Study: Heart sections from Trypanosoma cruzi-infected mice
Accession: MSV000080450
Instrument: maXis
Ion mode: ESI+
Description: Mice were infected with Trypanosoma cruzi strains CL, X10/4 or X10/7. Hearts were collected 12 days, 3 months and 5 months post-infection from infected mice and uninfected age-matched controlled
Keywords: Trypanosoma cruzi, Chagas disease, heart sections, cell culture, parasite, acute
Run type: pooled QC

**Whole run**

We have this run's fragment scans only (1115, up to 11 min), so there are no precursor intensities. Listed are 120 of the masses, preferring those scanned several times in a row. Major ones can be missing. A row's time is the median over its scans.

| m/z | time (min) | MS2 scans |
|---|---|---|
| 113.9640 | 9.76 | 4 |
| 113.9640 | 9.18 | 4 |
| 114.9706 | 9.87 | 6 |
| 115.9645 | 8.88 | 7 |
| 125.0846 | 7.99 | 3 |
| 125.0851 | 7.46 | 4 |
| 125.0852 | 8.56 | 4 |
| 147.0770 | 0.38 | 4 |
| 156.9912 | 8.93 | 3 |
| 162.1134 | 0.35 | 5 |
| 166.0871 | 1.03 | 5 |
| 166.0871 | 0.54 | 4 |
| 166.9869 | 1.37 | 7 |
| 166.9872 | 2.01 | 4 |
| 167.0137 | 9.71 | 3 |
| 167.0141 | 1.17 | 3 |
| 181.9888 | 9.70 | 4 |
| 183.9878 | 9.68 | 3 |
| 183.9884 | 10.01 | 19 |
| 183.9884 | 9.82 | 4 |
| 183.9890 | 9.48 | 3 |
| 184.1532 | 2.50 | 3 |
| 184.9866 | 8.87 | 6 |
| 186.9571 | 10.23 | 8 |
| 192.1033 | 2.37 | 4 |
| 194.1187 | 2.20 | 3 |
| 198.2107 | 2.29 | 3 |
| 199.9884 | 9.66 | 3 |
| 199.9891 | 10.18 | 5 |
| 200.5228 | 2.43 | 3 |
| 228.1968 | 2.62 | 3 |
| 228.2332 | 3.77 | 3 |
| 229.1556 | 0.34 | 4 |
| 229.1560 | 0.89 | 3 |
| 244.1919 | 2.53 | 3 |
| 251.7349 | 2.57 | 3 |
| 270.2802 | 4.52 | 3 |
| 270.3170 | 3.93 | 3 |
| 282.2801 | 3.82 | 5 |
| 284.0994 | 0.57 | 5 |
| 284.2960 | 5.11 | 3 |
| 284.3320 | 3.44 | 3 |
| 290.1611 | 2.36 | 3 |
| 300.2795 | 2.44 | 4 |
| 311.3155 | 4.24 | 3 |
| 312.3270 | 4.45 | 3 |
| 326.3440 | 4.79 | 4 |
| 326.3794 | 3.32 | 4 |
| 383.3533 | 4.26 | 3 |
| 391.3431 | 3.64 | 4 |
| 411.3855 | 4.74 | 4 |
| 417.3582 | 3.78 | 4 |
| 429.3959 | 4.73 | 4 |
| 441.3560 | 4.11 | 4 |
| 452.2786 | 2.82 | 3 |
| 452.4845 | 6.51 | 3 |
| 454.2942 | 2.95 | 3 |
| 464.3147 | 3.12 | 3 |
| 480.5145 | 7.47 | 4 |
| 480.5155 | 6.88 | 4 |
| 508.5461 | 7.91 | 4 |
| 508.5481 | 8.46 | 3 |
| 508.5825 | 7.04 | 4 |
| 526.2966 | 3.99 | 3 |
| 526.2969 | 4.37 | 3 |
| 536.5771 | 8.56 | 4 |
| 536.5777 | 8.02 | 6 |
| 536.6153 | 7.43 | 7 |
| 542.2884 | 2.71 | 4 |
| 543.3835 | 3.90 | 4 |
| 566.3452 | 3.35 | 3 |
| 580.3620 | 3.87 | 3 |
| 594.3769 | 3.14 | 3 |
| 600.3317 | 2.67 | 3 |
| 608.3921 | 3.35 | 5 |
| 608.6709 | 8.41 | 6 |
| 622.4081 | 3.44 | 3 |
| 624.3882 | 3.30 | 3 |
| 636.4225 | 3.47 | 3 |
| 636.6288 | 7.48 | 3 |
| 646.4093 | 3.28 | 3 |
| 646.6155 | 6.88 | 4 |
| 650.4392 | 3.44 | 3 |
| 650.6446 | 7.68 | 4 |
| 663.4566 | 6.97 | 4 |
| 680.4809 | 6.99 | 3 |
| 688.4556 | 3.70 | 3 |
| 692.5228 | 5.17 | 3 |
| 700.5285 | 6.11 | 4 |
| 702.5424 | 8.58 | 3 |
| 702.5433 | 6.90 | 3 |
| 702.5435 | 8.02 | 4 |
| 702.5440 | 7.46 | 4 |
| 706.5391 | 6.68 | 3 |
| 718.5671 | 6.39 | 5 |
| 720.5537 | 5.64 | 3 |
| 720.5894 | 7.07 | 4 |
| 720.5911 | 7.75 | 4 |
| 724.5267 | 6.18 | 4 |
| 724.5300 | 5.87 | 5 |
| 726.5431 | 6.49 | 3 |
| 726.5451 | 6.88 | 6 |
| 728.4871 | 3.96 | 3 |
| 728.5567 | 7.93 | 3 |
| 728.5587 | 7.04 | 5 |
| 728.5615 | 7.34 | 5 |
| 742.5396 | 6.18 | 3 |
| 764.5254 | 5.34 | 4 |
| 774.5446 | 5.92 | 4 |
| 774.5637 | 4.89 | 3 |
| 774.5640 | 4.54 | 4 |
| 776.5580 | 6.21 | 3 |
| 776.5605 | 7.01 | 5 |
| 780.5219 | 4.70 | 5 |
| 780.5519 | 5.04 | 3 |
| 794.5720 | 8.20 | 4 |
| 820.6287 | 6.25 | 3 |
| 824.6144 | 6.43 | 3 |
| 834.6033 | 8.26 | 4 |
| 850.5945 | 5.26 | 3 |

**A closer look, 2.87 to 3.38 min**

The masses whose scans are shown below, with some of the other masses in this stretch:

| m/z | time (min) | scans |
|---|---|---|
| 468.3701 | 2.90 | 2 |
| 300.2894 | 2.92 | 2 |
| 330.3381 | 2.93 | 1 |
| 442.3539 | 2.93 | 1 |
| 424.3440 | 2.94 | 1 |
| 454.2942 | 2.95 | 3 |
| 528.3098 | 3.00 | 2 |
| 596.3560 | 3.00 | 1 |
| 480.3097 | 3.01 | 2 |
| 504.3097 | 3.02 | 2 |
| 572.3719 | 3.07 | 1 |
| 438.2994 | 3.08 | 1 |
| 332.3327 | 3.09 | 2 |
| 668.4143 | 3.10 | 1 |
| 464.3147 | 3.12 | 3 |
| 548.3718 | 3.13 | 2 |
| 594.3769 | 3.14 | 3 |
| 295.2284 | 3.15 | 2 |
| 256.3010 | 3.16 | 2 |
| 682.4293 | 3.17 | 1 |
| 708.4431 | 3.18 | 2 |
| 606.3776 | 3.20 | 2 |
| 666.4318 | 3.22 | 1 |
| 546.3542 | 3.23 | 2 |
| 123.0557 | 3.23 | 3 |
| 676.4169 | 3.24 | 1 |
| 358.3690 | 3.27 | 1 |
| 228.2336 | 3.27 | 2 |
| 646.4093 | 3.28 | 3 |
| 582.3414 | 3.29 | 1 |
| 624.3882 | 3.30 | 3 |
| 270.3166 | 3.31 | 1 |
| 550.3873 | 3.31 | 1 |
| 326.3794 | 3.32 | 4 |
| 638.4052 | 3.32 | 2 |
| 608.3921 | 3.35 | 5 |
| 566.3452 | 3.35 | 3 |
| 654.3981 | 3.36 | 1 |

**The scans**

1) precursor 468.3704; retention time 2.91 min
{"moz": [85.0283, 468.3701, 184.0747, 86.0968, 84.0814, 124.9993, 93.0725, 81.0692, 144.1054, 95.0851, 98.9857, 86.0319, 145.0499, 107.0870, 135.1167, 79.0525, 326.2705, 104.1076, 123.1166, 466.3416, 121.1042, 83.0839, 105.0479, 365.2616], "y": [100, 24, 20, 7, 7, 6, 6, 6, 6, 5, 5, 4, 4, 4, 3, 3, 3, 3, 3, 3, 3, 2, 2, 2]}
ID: A weak lead: CAR 20:2;O, C27H49NO5, [M+H]+.
Peaks: 81.0692 = C6H9+; 84.0814 = C5H10N+; 85.0283 = C4H5O2+; 86.0968 = C5H12N+; 95.0851 = C7H11+; 468.3701 = C27H50NO5+ (precursor)

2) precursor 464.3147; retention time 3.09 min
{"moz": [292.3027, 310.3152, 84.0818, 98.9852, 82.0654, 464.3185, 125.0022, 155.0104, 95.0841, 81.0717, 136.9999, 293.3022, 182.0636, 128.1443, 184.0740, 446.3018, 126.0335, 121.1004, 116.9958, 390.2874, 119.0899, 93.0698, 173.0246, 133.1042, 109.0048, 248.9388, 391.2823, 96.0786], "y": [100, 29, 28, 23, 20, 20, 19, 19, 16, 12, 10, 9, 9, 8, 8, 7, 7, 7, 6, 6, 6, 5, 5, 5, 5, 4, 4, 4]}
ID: A weak lead: LPE O-18:2, C23H46NO6P, [M+H]+.
Peaks: 81.0717 = C6H9+; 82.0654 = C5H8N+; 84.0818 = C5H10N+; 93.0698 = C7H9+; 95.0841 = C7H11+; 98.9852 = H4O4P+; 109.0048 = C2H6O3P+; 121.1004 = C9H13+; 128.1443 = C8H18N+; 136.9999 = C3H6O4P+; 155.0104 = C3H8O5P+; 292.3027 = C20H38N+ (C3H9O6P lost); 446.3018 = C23H45NO5P+ (H2O lost); 464.3185 = C23H47NO6P+ (precursor)

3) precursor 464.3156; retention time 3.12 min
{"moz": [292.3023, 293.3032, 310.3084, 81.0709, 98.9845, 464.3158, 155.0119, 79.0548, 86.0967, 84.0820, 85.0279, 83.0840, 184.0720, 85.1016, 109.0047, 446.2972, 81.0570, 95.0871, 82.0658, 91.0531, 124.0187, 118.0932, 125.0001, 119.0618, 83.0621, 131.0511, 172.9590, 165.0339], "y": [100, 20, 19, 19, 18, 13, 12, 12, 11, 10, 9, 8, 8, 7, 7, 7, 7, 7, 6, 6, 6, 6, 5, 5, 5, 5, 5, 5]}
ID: A weak lead: LPE O-18:2, C23H46NO6P, [M+H]+.
Peaks: 79.0548 = C6H7+; 81.0709 = C6H9+; 82.0658 = C5H8N+; 83.0840 = C6H11+; 84.0820 = C5H10N+; 85.0279 = C4H5O2+; 85.1016 = C6H13+; 86.0967 = C5H12N+; 91.0531 = C7H7+; 95.0871 = C7H11+; 98.9845 = H4O4P+; 109.0047 = C2H6O3P+; 131.0511 = C9H7O+; 292.3023 = C20H38N+ (C3H9O6P lost); 310.3084 = C20H40NO+ (C3H7O5P lost); 464.3158 = C23H47NO6P+ (precursor)

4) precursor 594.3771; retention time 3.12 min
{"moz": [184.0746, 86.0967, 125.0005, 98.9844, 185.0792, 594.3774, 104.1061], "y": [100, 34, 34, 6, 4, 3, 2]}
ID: Probably PC 21:1;O, C29H57NO9P, as [M]+.
Peaks: 86.0967 = C5H12N+; 98.9844 = H4O4P+; 594.3774 = C29H57NO9P+ (precursor)

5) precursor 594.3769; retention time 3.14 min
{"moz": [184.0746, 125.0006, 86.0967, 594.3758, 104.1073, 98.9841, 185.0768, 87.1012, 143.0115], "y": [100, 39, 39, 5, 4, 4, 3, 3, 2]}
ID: Probably PC 21:1;O, C29H57NO9P, as [M]+.
Peaks: 86.0967 = C5H12N+; 98.9841 = H4O4P+; 104.1073 = C5H14NO+; 594.3758 = C29H57NO9P+ (precursor)

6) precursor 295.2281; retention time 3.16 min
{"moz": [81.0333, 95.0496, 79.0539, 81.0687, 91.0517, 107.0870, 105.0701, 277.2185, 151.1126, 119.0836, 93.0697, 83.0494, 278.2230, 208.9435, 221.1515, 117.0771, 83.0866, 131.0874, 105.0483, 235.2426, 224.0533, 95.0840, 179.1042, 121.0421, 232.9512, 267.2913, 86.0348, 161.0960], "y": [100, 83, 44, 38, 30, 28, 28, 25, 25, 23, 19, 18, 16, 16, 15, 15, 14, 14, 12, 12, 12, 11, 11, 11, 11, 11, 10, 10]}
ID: C18H31O3+; most likely C18H30O3 as [M+H]+. No structure assigned.
Peaks: 79.0539 = C6H7+; 81.0333 = C5H5O+; 81.0687 = C6H9+; 83.0494 = C5H7O+; 83.0866 = C6H11+; 93.0697 = C7H9+; 95.0496 = C6H7O+; 95.0840 = C7H11+; 105.0701 = C8H9+ (C10H22O3 lost); 107.0870 = C8H11+ (C10H20O3 lost); 131.0874 = C10H11+; 151.1126 = C10H15O+ (C8H16O2 lost); 161.0960 = C11H13O+; 221.1515 = C14H21O2+ (C4H10O lost); 277.2185 = C18H29O2+ (H2O lost)

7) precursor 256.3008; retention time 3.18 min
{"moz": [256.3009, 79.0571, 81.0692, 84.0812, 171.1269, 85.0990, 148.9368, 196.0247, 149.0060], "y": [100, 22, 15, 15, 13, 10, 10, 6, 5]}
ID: Tentative composition C17H38N+. A better scan would help confirm this.

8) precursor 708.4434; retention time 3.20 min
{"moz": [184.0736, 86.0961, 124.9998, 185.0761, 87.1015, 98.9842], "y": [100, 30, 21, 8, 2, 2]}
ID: Tentative composition C35H67NO11P+.
Peaks: 86.0961 = C5H12N+

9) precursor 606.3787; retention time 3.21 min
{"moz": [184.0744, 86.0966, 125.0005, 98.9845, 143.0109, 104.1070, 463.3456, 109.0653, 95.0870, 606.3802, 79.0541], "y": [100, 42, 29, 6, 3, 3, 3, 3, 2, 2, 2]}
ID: A weak lead: PC 22:2;O, C30H56NO9P, [M+H]+.
Peaks: 86.0966 = C5H12N+; 98.9845 = H4O4P+; 606.3802 = C30H57NO9P+ (precursor)

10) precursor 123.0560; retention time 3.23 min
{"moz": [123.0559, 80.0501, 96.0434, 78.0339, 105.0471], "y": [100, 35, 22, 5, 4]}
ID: [M+H]+ of C6H6N2O, probably Nicotinamide, NC(=O)c1cccnc1. A better scan would help confirm this.
Chance of each structure for C6H6N2O [M+H]+: Nicotinamide, NC(=O)c1cccnc1: 73%; Isonicotinamide, NC(=O)c1ccncc1: 4%; other: 23%
Peaks: 78.0339 = C5H4N+ (CH3NO lost); 80.0501 = C5H6N+ (HNCO lost); 96.0434 = C5H6NO+ (HCN lost); 123.0559 = C6H7N2O+ (precursor)

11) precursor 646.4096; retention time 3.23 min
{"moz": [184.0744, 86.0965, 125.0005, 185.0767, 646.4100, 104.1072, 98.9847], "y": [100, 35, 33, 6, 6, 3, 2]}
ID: Tentative composition C33H61NO9P+.
Peaks: 86.0965 = C5H12N+; 646.4100 = C33H61NO9P+ (precursor)

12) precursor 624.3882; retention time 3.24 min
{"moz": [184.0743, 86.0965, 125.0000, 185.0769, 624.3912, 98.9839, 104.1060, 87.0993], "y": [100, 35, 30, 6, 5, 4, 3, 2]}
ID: A weak lead: PC 22:1;O2, C30H58NO10P, [M+H]+.
Peaks: 86.0965 = C5H12N+; 624.3912 = C30H59NO10P+ (precursor)

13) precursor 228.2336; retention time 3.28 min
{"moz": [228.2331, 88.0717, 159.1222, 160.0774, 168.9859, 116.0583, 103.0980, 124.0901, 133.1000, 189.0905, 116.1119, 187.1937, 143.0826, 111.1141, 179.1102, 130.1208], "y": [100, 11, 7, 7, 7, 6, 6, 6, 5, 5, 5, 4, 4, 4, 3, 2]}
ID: The ion is C14H30NO+. A better scan would help confirm this.

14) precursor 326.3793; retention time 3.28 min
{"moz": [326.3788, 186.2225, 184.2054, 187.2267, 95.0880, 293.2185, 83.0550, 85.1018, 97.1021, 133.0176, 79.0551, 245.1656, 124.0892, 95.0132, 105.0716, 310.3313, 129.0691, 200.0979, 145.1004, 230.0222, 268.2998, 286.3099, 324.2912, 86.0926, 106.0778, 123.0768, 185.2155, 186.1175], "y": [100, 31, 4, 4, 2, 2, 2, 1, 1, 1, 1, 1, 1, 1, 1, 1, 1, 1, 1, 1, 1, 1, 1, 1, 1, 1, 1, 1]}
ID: Tentatively Didecyl-dimethylammonium, CCCCCCCCCC[N+](C)(C)CCCCCCCCCC or a related isomer (C22H48N, [M]+).
Peaks: 85.1018 = C6H13+; 97.1021 = C7H13+; 184.2054 = C12H26N+ (C10H22 lost); 186.2225 = C12H28N+ (C10H20 lost); 326.3788 = C22H48N+ (precursor)

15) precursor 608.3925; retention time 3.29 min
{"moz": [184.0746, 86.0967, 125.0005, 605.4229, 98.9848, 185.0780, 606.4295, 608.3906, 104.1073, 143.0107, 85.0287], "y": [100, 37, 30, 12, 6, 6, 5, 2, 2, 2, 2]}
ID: A weak lead: PC 22:1;O, C30H58NO9P, [M+H]+.
Peaks: 86.0967 = C5H12N+; 98.9848 = H4O4P+; 608.3906 = C30H59NO9P+ (precursor)

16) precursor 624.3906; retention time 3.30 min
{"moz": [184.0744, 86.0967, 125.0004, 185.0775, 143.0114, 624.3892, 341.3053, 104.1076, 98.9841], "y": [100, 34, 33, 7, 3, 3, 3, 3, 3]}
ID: A weak lead: PC 22:1;O2, C30H58NO10P, [M+H]+.
Peaks: 86.0967 = C5H12N+; 624.3892 = C30H59NO10P+ (precursor)

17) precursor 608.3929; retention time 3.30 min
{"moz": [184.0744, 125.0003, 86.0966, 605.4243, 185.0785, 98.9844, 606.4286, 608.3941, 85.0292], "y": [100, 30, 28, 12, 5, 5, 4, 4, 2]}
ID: A weak lead: PC 22:1;O, C30H58NO9P, [M+H]+.
Peaks: 86.0966 = C5H12N+; 98.9844 = H4O4P+; 608.3941 = C30H59NO9P+ (precursor)

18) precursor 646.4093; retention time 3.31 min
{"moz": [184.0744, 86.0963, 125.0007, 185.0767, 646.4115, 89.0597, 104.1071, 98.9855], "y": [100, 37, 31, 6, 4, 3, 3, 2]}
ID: Tentative composition C33H61NO9P+.
Peaks: 86.0963 = C5H12N+; 646.4115 = C33H61NO9P+ (precursor)

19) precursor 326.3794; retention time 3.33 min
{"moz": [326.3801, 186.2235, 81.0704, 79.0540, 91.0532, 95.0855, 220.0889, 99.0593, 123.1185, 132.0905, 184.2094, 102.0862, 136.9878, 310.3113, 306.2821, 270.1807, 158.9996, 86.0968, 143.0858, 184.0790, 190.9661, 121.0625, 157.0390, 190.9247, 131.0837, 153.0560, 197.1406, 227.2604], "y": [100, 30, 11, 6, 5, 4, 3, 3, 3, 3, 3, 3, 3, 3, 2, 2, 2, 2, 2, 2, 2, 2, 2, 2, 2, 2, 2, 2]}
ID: Tentatively Didecyl-dimethylammonium, CCCCCCCCCC[N+](C)(C)CCCCCCCCCC or a related isomer (C22H48N, [M]+).
Peaks: 86.0968 = C5H12N+; 186.2235 = C12H28N+ (C10H20 lost); 326.3801 = C22H48N+ (precursor)

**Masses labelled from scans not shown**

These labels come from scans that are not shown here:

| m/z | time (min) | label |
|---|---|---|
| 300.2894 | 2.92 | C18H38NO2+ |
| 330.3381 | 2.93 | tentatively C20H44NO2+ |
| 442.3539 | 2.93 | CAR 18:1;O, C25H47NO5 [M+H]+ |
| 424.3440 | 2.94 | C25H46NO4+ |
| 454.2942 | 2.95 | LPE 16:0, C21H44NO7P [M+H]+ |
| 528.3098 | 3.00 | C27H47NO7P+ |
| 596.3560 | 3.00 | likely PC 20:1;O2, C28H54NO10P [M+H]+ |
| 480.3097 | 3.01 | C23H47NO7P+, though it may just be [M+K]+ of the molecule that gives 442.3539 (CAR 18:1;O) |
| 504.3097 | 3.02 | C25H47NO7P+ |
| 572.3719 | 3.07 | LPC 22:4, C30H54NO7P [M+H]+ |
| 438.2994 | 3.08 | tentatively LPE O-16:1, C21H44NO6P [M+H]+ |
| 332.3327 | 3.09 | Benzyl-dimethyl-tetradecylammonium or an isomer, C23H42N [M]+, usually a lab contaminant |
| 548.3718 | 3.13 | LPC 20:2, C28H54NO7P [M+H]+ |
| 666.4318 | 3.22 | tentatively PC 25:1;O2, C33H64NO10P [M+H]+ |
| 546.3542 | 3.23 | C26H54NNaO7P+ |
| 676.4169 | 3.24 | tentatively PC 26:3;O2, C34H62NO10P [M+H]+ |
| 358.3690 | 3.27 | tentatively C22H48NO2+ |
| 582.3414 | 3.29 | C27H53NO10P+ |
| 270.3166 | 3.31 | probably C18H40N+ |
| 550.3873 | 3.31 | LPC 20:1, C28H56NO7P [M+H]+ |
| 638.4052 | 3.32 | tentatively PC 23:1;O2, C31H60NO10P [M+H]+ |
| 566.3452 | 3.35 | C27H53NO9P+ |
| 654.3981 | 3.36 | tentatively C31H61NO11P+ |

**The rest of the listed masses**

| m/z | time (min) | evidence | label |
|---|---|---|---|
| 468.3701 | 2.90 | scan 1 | tentatively CAR 20:2;O, C27H49NO5 [M+H]+ |
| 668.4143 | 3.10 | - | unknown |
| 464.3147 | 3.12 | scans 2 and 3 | tentatively LPE O-18:2, C23H46NO6P [M+H]+ |
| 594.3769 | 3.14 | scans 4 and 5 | likely PC 21:1;O, C29H57NO9P [M]+ |
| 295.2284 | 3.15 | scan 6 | probably C18H30O3 [M+H]+ |
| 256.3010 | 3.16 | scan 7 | tentatively C17H38N+ |
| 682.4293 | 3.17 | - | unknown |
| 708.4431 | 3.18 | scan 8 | tentatively C35H67NO11P+ |
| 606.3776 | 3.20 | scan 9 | tentatively PC 22:2;O, C30H56NO9P [M+H]+ |
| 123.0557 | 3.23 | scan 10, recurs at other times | likely Nicotinamide, C6H6N2O [M+H]+ (perhaps background, or a peak's tail) |
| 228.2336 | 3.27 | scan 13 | probably C14H30NO+ |
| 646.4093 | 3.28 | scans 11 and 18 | tentatively C33H61NO9P+ |
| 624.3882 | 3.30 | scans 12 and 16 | tentatively PC 22:1;O2, C30H58NO10P [M+H]+ |
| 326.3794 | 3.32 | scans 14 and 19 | tentatively Didecyl-dimethylammonium or an isomer, C22H48N [M]+, usually a lab contaminant |
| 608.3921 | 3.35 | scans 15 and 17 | tentatively PC 22:1;O, C30H58NO9P [M+H]+ |